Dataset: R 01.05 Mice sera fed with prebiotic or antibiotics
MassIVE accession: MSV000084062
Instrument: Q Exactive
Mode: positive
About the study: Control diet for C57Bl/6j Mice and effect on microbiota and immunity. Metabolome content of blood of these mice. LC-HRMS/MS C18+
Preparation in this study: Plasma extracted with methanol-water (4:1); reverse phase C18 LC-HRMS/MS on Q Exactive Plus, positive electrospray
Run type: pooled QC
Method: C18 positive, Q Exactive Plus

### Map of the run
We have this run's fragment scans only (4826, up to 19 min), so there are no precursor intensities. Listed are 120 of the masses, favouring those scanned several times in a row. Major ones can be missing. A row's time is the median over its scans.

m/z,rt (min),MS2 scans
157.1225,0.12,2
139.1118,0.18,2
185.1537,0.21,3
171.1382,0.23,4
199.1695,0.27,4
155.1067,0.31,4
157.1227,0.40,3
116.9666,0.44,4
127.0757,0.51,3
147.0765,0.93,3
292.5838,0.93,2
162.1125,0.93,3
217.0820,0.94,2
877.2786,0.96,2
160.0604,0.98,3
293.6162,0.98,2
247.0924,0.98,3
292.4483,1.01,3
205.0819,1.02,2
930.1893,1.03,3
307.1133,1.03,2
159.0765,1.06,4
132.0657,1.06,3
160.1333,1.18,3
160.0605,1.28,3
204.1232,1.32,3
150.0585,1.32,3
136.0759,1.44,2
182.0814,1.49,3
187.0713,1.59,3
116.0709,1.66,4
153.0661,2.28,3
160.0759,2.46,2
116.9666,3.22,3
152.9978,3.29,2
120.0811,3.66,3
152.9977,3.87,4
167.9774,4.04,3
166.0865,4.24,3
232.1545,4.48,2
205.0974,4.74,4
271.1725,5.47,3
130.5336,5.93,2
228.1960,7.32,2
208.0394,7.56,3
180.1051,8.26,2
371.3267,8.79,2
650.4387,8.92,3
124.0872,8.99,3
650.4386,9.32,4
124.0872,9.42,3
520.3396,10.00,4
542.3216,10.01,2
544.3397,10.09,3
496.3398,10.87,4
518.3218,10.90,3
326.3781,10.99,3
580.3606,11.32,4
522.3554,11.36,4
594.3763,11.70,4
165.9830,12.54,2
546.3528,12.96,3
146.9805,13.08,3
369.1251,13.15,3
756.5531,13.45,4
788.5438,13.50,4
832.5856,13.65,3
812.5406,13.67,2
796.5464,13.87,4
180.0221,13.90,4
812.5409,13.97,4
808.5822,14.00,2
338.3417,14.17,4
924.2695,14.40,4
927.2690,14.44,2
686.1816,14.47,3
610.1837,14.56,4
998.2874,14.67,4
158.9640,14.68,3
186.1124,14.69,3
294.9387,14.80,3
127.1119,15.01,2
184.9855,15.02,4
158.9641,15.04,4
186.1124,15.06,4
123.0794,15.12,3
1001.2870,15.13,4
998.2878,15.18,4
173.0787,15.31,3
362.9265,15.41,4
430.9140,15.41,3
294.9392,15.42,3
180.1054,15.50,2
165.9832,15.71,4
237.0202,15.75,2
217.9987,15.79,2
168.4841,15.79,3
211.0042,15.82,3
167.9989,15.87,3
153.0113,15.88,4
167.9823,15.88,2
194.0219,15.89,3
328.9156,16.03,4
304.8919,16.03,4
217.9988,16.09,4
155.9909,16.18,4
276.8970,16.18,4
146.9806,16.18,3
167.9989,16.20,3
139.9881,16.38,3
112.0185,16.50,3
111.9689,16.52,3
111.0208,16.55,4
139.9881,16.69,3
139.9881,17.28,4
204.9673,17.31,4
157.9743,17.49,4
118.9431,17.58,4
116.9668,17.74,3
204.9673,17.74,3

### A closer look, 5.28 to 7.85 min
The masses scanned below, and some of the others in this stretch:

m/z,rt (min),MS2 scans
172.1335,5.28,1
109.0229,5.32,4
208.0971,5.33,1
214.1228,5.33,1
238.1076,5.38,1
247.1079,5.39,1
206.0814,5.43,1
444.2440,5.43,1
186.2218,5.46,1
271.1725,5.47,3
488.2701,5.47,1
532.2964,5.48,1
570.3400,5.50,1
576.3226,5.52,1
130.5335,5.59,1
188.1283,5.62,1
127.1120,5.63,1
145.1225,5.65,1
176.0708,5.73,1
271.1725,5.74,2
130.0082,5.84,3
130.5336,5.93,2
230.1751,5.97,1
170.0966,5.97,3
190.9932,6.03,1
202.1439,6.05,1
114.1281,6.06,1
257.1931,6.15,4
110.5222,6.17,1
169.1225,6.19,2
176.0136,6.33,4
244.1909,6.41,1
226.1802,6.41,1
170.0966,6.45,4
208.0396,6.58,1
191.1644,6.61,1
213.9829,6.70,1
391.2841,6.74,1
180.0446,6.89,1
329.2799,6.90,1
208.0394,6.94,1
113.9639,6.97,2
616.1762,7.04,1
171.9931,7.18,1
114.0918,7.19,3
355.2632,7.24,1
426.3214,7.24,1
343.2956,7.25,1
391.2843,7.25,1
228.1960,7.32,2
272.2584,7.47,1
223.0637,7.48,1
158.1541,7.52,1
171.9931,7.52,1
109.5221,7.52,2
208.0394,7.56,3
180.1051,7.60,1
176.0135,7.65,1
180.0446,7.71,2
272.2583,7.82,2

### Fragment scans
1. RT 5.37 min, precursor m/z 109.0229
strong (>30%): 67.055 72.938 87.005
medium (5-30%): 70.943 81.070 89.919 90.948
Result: No confident formula. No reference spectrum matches.

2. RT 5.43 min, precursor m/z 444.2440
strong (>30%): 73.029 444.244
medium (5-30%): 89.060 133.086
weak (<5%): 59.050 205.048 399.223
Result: Likely formula C18H34O11 ([M+NH4]+, ion C18H38NO11+). Class: Carboxylic acids and derivatives.
Ranked candidates for C18H34O11 [M+NH4]+:
- O=C(O)CCOCCOCCOCCOCCOCCOCCOCCC(=O)O (15%)
- O=COCCOCCOCCOCCOCCOCCOCCOCCOC=O (in silico) (14%)
- other (71%)
Peaks:
- 59.050 = C3H7O+
- 73.029 = C3H5O2+
- 89.060 = C4H9O2+
- 133.086 = C6H13O3+
- 444.244 = C18H38NO11+ precursor

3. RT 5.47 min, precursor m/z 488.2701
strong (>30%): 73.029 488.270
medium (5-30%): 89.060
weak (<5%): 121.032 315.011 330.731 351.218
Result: [M+NH4]+ of C20H38O12; best candidate, uncertain: O=C(O)CCOCCOCCOCCOCCOCCOCCOCCOCCC(=O)O.
Ranked candidates for C20H38O12 [M+NH4]+:
- O=C(O)CCOCCOCCOCCOCCOCCOCCOCCOCCC(=O)O (59%)
- other (41%)
Peaks:
- 73.029 = C3H5O2+
- 89.060 = C4H9O2+
- 488.270 = C20H42NO12+ precursor

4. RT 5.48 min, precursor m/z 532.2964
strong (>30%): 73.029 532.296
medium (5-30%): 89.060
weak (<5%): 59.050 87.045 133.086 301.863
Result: Ion formula probably C22H46NO13+. The call may need more than this one scan.
Ranked candidates for C22H42O13 [M+NH4]+:
- O=C(O)CCC(=O)OCCOCCOCCOCCOCCOCCOCCOCCOCCO (in silico) (8%)
- O=C(O)CCOCCOCCOCCOCCOCCOCCOCCOCCOCCC(=O)O (6%)
- other (86%)
Peaks:
- 73.029 = C3H5O2+
- 89.060 = C4H9O2+
- 133.086 = C6H13O3+
- 532.296 = C22H46NO13+ precursor

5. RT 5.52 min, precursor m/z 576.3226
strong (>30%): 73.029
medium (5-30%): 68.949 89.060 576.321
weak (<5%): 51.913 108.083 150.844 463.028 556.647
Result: [M+NH4]+ of C24H46O14; best candidate, uncertain: O=C(O)CCOCCOCCOCCOCCOCCOCCOCCOCCOCCOCCC(=O)O.
Ranked candidates for C24H46O14 [M+NH4]+:
- O=C(O)CCOCCOCCOCCOCCOCCOCCOCCOCCOCCOCCC(=O)O (63%)
- other (37%)
Peaks:
- 73.029 = C3H5O2+
- 89.060 = C4H9O2+
- 576.321 = C24H50NO14+ precursor

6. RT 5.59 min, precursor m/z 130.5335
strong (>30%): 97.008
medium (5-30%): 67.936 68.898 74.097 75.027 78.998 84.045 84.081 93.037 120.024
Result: No confident formula. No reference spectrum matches.

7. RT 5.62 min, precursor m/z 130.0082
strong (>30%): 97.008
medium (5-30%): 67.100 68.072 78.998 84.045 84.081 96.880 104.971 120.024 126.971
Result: Likely aluminium adduct ion: AlC3H5NO3+.

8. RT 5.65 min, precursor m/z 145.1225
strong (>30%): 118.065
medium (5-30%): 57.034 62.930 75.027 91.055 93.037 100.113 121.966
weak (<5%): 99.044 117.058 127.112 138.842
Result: Ion formula probably C8H17O2+. Much of the strong signal is not assigned to this ion.

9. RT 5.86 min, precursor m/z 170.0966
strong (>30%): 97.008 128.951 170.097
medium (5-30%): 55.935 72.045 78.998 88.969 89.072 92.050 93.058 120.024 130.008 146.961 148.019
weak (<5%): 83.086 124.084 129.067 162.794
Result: Ion formula probably C12H12N+.

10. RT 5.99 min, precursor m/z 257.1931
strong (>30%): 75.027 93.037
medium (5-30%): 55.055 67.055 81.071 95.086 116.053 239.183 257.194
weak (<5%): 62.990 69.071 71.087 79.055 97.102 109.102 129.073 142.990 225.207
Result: Likely aluminium adduct ion: AlC13H28NO2+.

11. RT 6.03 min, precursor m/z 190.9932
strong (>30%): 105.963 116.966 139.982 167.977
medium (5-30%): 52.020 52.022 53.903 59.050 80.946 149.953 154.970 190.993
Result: Reads as inorganic or metal-containing ion.

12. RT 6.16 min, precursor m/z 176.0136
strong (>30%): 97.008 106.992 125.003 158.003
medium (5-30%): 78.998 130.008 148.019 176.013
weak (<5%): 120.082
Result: Mass differences fit H2O to 158.003, CO to 148.019. No confident formula. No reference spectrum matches.

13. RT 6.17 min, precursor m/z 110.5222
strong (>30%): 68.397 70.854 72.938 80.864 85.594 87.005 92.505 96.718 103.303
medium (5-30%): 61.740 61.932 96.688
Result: Reads as inorganic or metal-containing ion. A better scan would help confirm this.

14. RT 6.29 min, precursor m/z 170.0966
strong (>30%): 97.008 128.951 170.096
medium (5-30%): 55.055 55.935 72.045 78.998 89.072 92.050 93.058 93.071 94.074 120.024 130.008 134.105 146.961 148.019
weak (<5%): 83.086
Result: Ion formula probably C12H12N+.

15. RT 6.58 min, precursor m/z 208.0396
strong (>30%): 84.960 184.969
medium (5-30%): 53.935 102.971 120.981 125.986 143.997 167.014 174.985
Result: Likely calcium adduct ion: CaC7H10N3O2+.

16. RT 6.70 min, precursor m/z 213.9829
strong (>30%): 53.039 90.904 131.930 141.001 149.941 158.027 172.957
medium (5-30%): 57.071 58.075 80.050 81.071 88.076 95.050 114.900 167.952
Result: No confident formula. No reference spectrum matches.

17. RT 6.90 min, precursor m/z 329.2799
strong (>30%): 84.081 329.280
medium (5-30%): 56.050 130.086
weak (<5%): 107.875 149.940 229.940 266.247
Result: Tentatively Lauroyl Lysine, CCCCCCCCCCCC(=O)NCCCCC(N)C(=O)O or a related isomer (C18H36N2O3, [M+H]+). Class: Carboxylic acids and derivatives.
Peaks:
- 56.050 = C3H6N+
- 84.081 = C5H10N+
- 130.086 = C6H12NO2+
- 329.280 = C18H37N2O3+ precursor

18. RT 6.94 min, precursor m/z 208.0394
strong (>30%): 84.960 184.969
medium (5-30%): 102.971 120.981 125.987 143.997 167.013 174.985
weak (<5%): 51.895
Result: Likely calcium adduct ion: CaC7H10N3O2+.

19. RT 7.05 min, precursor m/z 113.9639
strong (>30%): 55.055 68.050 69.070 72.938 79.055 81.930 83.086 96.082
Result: Likely iron adduct ion: FeC2H4NO+. A better scan would help confirm this.

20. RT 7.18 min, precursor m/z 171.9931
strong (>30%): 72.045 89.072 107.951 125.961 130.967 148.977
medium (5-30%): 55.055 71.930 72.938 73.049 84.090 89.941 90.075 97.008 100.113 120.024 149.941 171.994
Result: Reads as inorganic or metal-containing ion.

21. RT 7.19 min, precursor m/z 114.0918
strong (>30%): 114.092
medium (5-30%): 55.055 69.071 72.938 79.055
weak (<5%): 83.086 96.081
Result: [M+H]+ of C6H11NO; best candidate, uncertain: Caprolactam, OC1=NCCCCC1.
Ranked candidates:
- Caprolactam, OC1=NCCCCC1 as [M+H]+ (68%)
- Aminocaproic acid, NCCCCCC(=O)O as [M+H-H2O]+ (4%)
- other (28%)
Peaks:
- 55.055 = C4H7+ (loss of C2H5NO)
- 69.071 = C5H9+ (loss of CH3NO)
- 79.055 = C6H7+ (loss of H2O + NH3)
- 96.081 = C6H10N+ (loss of H2O)
- 114.092 = C6H12NO+ precursor

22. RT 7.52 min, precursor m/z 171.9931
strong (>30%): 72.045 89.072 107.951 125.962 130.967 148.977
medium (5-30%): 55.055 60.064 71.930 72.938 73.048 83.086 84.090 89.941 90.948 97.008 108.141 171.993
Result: Reads as inorganic or metal-containing ion.

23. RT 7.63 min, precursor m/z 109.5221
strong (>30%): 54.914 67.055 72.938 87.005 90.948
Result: Reads as inorganic or metal-containing ion.

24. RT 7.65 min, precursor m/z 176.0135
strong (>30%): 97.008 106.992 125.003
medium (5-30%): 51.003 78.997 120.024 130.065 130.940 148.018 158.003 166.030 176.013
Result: Mass differences fit H2O to 158.003, CO to 148.018. No confident formula. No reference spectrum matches.

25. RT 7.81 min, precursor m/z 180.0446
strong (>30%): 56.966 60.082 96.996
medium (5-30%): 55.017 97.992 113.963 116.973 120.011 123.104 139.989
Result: No confident formula. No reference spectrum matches.

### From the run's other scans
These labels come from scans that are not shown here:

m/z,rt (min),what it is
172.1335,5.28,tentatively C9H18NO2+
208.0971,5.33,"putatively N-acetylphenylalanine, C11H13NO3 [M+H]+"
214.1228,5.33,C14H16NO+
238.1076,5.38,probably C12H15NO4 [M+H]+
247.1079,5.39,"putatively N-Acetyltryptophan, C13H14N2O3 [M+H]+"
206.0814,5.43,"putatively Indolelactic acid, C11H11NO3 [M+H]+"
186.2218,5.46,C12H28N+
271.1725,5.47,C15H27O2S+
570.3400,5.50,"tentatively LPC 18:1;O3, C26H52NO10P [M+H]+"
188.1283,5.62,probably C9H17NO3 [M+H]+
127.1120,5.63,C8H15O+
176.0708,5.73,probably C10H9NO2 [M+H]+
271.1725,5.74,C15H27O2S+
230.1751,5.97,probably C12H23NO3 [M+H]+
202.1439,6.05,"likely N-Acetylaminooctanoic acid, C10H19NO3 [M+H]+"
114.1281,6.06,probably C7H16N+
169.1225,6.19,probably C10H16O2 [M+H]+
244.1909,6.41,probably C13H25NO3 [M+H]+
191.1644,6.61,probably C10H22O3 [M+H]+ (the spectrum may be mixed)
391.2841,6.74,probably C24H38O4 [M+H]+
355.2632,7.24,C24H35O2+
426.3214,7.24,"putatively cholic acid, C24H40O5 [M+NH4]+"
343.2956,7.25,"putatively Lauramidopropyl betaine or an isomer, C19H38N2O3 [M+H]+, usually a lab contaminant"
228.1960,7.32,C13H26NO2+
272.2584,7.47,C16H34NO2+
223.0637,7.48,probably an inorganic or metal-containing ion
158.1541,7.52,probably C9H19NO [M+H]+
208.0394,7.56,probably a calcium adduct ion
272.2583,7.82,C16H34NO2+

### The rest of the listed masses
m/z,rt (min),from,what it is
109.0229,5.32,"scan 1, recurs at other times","no label (perhaps background, or a peak's tail)"
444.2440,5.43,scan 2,probably C18H34O11 [M+NH4]+
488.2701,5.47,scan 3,"tentatively O=C(O)CCOCCOCCOCCOCCOCCOCCOCCOCCC(=O)O, C20H38O12 [M+NH4]+, usually a lab contaminant"
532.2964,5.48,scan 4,tentatively C22H46NO13+
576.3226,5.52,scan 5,"tentatively O=C(O)CCOCCOCCOCCOCCOCCOCCOCCOCCOCCOCCC(=O)O, C24H46O14 [M+NH4]+, usually a lab contaminant"
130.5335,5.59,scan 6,no label
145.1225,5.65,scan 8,tentatively C8H17O2+ (the spectrum may be mixed)
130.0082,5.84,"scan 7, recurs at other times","probably an aluminium adduct ion (perhaps background, or a peak's tail)"
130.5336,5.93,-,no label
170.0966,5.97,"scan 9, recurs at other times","tentatively C12H12N+ (perhaps background, or a peak's tail)"
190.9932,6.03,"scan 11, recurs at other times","probably an inorganic or metal-containing ion (perhaps background, or a peak's tail)"
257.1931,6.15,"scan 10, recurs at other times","probably an aluminium adduct ion (perhaps background, or a peak's tail)"
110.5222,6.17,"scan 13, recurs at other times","probably an inorganic or metal-containing ion (perhaps background, or a peak's tail)"
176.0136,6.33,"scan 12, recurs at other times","no label (perhaps background, or a peak's tail)"
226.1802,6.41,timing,probably [M+H-H2O]+ of the molecule that gives 244.1909 (C13H25NO3)
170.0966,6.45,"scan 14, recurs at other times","tentatively C12H12N+ (perhaps background, or a peak's tail)"
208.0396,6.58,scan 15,probably a calcium adduct ion
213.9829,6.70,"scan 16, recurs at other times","no label (perhaps background, or a peak's tail)"
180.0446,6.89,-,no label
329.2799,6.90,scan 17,"tentatively Lauroyl Lysine or an isomer, C18H36N2O3 [M+H]+"
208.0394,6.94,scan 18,probably a calcium adduct ion
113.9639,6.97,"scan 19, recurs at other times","probably an iron adduct ion (perhaps background, or a peak's tail)"
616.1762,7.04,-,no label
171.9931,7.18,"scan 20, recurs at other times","probably an inorganic or metal-containing ion (perhaps background, or a peak's tail)"
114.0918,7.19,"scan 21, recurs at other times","tentatively Caprolactam, C6H11NO [M+H]+, usually a lab contaminant (perhaps background, or a peak's tail)"
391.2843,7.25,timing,probably [M+H-H2O]+ of the molecule that gives 426.3214 (putatively cholic acid)
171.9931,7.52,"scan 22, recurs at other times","probably an inorganic or metal-containing ion (perhaps background, or a peak's tail)"
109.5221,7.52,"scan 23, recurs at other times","probably an inorganic or metal-containing ion (perhaps background, or a peak's tail)"
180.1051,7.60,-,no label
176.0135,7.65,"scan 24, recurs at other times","no label (perhaps background, or a peak's tail)"
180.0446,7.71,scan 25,no label

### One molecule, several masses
- At 6.41 min, 2 masses probably come from one molecule, C13H25NO3: 244.1909 [M+H]+ and 226.1802 [M+H-H2O]+.
- At 7.24 min, 2 masses probably come from one molecule, putatively cholic acid (C24H40O5): 426.3214 [M+NH4]+ and 391.2843 [M+H-H2O]+.